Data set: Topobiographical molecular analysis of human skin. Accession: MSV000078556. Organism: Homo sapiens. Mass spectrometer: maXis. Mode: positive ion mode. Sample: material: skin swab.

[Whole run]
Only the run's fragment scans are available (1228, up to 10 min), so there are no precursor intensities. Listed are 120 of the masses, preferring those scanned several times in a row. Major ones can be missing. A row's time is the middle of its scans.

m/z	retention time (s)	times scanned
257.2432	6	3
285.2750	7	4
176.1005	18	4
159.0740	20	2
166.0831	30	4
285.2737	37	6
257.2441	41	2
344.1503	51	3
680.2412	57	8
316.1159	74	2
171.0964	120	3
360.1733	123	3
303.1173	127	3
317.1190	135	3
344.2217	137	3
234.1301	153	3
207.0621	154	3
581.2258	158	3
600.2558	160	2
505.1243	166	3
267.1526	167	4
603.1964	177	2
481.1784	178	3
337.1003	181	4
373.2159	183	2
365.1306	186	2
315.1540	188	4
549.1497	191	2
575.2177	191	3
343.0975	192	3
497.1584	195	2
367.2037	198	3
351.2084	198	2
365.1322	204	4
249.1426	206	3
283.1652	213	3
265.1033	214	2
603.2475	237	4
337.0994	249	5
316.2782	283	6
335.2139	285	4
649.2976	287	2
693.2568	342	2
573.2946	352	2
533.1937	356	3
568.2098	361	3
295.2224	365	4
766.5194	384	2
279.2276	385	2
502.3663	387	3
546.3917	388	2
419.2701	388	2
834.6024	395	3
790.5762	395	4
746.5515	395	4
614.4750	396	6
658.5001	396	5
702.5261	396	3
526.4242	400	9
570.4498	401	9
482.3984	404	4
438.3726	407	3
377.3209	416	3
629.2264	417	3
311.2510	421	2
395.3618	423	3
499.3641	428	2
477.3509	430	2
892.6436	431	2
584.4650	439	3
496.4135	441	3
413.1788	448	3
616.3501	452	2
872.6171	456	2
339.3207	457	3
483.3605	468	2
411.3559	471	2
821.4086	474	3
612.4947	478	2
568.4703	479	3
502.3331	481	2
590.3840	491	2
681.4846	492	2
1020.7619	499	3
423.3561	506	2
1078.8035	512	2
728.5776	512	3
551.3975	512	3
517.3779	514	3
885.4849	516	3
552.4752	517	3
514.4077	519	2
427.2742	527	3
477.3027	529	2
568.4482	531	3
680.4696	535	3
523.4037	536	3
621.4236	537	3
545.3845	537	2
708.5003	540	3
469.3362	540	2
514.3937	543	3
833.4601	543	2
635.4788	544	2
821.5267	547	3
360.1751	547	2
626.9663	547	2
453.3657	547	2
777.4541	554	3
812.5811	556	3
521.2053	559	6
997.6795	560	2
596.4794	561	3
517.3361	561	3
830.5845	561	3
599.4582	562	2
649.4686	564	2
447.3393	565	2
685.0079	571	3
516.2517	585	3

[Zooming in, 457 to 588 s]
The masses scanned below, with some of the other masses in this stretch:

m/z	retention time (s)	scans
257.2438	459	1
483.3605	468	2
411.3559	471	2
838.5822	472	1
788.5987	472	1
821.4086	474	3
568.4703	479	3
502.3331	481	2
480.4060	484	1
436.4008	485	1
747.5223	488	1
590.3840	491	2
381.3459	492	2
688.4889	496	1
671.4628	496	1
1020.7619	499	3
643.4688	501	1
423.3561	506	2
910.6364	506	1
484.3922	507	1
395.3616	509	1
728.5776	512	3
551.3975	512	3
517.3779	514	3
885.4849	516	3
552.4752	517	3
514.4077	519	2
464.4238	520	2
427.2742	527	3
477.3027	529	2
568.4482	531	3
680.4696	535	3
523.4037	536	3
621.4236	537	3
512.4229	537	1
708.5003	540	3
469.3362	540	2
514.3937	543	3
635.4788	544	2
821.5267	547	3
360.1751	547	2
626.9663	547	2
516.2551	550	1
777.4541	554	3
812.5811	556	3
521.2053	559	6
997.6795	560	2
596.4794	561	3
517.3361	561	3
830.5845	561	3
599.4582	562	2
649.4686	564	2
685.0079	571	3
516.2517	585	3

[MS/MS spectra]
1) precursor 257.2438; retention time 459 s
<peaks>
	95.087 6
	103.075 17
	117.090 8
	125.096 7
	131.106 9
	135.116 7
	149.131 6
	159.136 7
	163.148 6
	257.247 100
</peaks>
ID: Best ion formula, uncertain: C16H33O2+.
Peaks:
m/z 95.087 C7H11+
m/z 103.075 C5H11O2+
m/z 117.090 C6H13O2+
m/z 125.096 C8H13O+
m/z 131.106 C7H15O2+
m/z 135.116 C10H15+
m/z 159.136 C9H19O2+
m/z 257.247 C16H33O2+ (precursor)
Candidates for C16H32O2 [M+H]+, with the chance of each:
Methyl pentadecanoate, CCCCCCCCCCCCCCC(=O)OC, p=11%
other, p=89%

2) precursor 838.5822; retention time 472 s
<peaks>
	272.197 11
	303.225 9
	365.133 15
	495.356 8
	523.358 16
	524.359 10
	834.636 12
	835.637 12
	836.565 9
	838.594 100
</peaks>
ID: Best ion formula, uncertain: C41H85NNaO14+. Another ion of the same compound would help confirm this.

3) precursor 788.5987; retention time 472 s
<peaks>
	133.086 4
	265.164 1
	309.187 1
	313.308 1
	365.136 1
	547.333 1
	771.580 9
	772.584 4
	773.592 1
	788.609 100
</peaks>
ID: Tentatively CCCCCCCCCCCCCCCCOCCOCCOCCOCCOCCOCCOCCOCCOCCOCCOCCOCCO or a related isomer (C40H82O13, [M+NH4]+).
Peaks:
m/z 133.086 C6H13O3+
m/z 265.164 C12H25O6+
m/z 309.187 C14H29O7+
m/z 313.308 C20H41O2+
m/z 547.333 C24H51O13+
m/z 771.580 C40H83O13+
m/z 788.609 C40H86NO13+ (precursor)
Candidates for C40H82O13 [M+NH4]+, with the chance of each:
CCCCCCCCCCCCCCCCOCCOCCOCCOCCOCCOCCOCCOCCOCCOCCOCCOCCO, p=41%
CCCCCCCCC(CCCCCC)COCCOCCOCCOCCOCCOCCOCCOCCOCCOCCOCCOCCO, p=8%
CCCCCCCCCCCCC(CC)COCCOCCOCCOCCOCCOCCOCCOCCOCCOCCOCCOCCO, p=4%
other, p=47%

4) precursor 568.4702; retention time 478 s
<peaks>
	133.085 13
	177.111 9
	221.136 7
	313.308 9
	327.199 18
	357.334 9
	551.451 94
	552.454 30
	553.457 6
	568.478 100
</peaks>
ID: Tentatively CCCCCCCCCCCCCCCCOCCOCCOCCOCCOCCOCCOCCO or a related isomer (C30H62O8, [M+NH4]+). Likely class: Organooxygen compounds.
Peaks:
m/z 327.199 C14H31O8+
m/z 551.451 C30H63O8+
m/z 568.478 C30H66NO8+ (precursor)

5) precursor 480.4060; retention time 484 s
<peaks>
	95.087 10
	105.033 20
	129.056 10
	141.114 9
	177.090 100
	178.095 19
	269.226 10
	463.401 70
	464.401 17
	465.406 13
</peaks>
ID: Best ion formula, uncertain: C29H54NO4+.
Peaks:
m/z 105.033 C7H5O+
m/z 177.090 C11H13O2+

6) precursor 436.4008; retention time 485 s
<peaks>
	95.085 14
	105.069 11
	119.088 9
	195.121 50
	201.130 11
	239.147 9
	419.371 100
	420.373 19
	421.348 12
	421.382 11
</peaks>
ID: C24H54NO5+; most likely C24H50O5 as [M+NH4]+. No structure assigned.
Peaks:
m/z 95.085 C7H11+
m/z 105.069 C8H9+
m/z 195.121 C8H19O5+
m/z 419.371 C24H51O5+
Candidates for C24H50O5 [M+NH4]+, with the chance of each:
2-[2-[2-(2-hexadecoxyethoxy)ethoxy]ethoxy]ethanol, CCCCCCCCCCCCCCCCOCCOCCOCCOCCO, p=38%
other, p=62%

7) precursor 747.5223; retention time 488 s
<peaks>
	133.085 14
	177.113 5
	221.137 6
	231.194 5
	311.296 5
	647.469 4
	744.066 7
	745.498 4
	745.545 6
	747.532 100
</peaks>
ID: Tentatively CCCCCCCCCCCCCCCCCC(=O)OCCOCCOCCOCCOCCOCCOCCOCCOCCOCCO or a related isomer (C38H76O12, [M+Na]+). Likely class: Fatty Acyls. Another ion of the same compound would help confirm this.
Peaks:
m/z 133.085 C6H13O3+
m/z 177.113 C8H17O4+
m/z 221.137 C10H21O5+
m/z 231.194 C13H27O3+
m/z 311.296 C20H39O2+

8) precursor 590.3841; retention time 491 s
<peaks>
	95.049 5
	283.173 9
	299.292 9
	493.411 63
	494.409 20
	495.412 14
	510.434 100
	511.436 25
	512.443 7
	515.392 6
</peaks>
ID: Best ion formula, uncertain: C27H60NO10S+.

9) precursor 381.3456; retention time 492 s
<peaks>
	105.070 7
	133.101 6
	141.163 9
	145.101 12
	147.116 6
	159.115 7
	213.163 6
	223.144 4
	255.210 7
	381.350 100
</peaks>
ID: Best ion formula, uncertain: C28H45+.
Peaks:
m/z 105.070 C8H9+
m/z 133.101 C10H13+
m/z 141.163 C10H21+
m/z 145.101 C11H13+
m/z 147.116 C11H15+
m/z 159.115 C12H15+
m/z 213.163 C16H21+
m/z 255.210 C19H27+
m/z 381.350 C28H45+ (precursor)

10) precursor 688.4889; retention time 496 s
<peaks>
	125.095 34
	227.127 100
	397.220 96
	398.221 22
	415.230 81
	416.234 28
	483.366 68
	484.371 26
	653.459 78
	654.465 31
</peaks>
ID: Best ion formula, uncertain: C37H70NO10+.
Peaks:
m/z 125.095 C8H13O+
m/z 227.127 C12H19O4+
m/z 415.230 C21H35O8+
m/z 483.366 C28H51O6+
m/z 653.459 C37H65O9+

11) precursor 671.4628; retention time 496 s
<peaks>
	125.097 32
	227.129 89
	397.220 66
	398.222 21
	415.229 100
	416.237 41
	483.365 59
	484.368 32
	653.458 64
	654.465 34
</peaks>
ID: Best ion formula, uncertain: C37H67O10+.
Peaks:
m/z 125.097 C8H13O+
m/z 227.129 C12H19O4+
m/z 397.220 C21H33O7+
m/z 415.229 C21H35O8+
m/z 483.365 C28H51O6+
m/z 653.458 C37H65O9+

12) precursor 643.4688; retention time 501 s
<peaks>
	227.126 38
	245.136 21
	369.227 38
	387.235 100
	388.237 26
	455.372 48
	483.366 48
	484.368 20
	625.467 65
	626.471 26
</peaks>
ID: Best ion formula, uncertain: C36H67O9+.
Peaks:
m/z 227.126 C12H19O4+
m/z 245.136 C12H21O5+
m/z 369.227 C20H33O6+
m/z 387.235 C20H35O7+
m/z 455.372 C27H51O5+
m/z 483.366 C28H51O6+
m/z 625.467 C36H65O8+

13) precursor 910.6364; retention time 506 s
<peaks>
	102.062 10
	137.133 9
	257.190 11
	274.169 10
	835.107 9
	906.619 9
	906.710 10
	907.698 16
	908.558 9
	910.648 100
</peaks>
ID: C54H88NO10+; most likely C27H42O5 as [2M+NH4]+. No structure assigned. Another ion of the same compound would help confirm this.
Peaks:
m/z 137.133 C10H17+
m/z 257.190 C18H25O+

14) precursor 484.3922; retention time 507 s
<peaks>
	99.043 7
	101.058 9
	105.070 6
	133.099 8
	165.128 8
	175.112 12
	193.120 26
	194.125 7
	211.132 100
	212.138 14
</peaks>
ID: Best ion formula, uncertain: C28H54NO5+.
Peaks:
m/z 99.043 C5H7O2+
m/z 101.058 C5H9O2+
m/z 105.070 C8H9+
m/z 133.099 C10H13+
m/z 165.128 C11H17O+
m/z 175.112 C12H15O+
m/z 193.120 C12H17O2+
m/z 211.132 C12H19O3+

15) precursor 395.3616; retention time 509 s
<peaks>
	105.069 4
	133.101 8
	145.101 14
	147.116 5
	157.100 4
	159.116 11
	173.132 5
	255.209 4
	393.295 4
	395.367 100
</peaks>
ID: Best ion formula, uncertain: C29H47+.
Peaks:
m/z 105.069 C8H9+
m/z 133.101 C10H13+
m/z 145.101 C11H13+
m/z 147.116 C11H15+
m/z 157.100 C12H13+
m/z 159.116 C12H15+
m/z 173.132 C13H17+
m/z 255.209 C19H27+
m/z 395.367 C29H47+ (precursor)
Candidates, with the chance of each:
Ikshusterol, CCC(CCC(C)C1CCC2C3C(O)C=C4CC(O)CCC4(C)C3CCC12C)C(C)C as [M+H-2H2O]+, p=19%
Stigmast-4-ene-3,6-diol, CCC(CCC(C)C1CCC2C3CC(O)C4=CC(O)CCC4(C)C3CCC12C)C(C)C as [M+H-2H2O]+, p=4%
CCC(CCC(C)C1CCC2C3C=CC4=CC=CCC4(C)C3CCC12C)C(C)C as [M+H]+, p=4%
other, p=73%

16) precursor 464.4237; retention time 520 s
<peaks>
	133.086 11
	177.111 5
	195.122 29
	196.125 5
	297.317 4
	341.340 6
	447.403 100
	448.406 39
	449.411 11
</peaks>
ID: Tentatively 2-[2-[2-(2-octadecoxyethoxy)ethoxy]ethoxy]ethanol, CCCCCCCCCCCCCCCCCCOCCOCCOCCOCCO or a related isomer (C26H54O5, [M+NH4]+).
Peaks:
m/z 195.122 C8H19O5+
m/z 447.403 C26H55O5+

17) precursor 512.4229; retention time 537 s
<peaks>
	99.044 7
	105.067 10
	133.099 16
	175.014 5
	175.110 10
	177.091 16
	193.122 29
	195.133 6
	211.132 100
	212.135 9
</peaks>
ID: Best ion formula, uncertain: C30H58NO5+.
Peaks:
m/z 99.044 C5H7O2+
m/z 133.099 C10H13+
m/z 175.110 C12H15O+
m/z 177.091 C11H13O2+
m/z 193.122 C12H17O2+
m/z 211.132 C12H19O3+

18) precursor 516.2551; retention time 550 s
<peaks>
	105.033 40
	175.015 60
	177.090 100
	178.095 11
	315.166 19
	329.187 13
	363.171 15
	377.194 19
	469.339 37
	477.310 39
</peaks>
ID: C28H38NO8+; most likely C28H34O8 as [M+NH4]+. No structure assigned. A better scan would help confirm this.
Peaks:
m/z 105.033 C7H5O+
m/z 177.090 C11H13O2+
m/z 377.194 C21H29O6+

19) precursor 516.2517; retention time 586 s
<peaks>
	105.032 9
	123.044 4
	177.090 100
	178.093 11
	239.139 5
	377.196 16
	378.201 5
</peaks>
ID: C28H38NO8+; most likely C28H34O8 as [M+NH4]+. No structure assigned.
Peaks:
m/z 105.032 C7H5O+
m/z 123.044 C7H7O2+
m/z 177.090 C11H13O2+
m/z 239.139 C17H19O+
m/z 377.196 C21H29O6+

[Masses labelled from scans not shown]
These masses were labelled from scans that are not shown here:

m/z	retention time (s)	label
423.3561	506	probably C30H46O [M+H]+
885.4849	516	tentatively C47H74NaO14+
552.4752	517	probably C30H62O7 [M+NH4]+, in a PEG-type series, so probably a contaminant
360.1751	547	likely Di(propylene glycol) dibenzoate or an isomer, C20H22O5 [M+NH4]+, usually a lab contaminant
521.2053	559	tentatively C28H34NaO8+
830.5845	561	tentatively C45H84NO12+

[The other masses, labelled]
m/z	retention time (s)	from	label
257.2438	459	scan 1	tentatively C16H33O2+
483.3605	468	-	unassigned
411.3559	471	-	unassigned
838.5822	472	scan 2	tentatively C41H85NNaO14+
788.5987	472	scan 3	tentatively CCCCCCCCCCCCCCCCOCCOCCOCCOCCOCCOCCOCCOCCOCCOCCOCCOCCO or an isomer, C40H82O13 [M+NH4]+, usually a lab contaminant
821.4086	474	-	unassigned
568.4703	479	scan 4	tentatively CCCCCCCCCCCCCCCCOCCOCCOCCOCCOCCOCCOCCO or an isomer, C30H62O8 [M+NH4]+, usually a lab contaminant
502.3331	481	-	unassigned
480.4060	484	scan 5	tentatively C29H54NO4+
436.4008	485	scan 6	probably C24H50O5 [M+NH4]+
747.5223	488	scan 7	tentatively CCCCCCCCCCCCCCCCCC(=O)OCCOCCOCCOCCOCCOCCOCCOCCOCCOCCO or an isomer, C38H76O12 [M+Na]+, usually a lab contaminant
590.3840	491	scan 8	tentatively C27H60NO10S+
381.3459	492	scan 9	tentatively C28H45+
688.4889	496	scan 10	tentatively C37H70NO10+
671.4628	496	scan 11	tentatively C37H67O10+
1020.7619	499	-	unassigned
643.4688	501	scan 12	tentatively C36H67O9+
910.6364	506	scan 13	probably C27H42O5 [2M+NH4]+
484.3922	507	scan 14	tentatively C28H54NO5+
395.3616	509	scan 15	tentatively C29H47+
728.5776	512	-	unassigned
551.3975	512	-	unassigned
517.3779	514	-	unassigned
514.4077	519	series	likely an ethoxylated polymer, one of a series 44.026 Da apart in neutral mass
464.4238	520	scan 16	tentatively 2-[2-[2-(2-octadecoxyethoxy)ethoxy]ethoxy]ethanol or an isomer, C26H54O5 [M+NH4]+, usually a lab contaminant
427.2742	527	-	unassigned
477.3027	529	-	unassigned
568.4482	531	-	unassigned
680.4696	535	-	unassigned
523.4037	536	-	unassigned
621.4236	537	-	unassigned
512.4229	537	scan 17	tentatively C30H58NO5+
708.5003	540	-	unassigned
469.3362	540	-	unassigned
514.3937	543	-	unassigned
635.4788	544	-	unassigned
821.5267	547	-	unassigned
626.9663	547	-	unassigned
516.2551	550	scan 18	probably C28H34O8 [M+NH4]+
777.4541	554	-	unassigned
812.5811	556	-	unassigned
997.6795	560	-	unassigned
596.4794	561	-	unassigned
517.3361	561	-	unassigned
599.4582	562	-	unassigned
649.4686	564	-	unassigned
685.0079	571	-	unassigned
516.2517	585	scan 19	probably C28H34O8 [M+NH4]+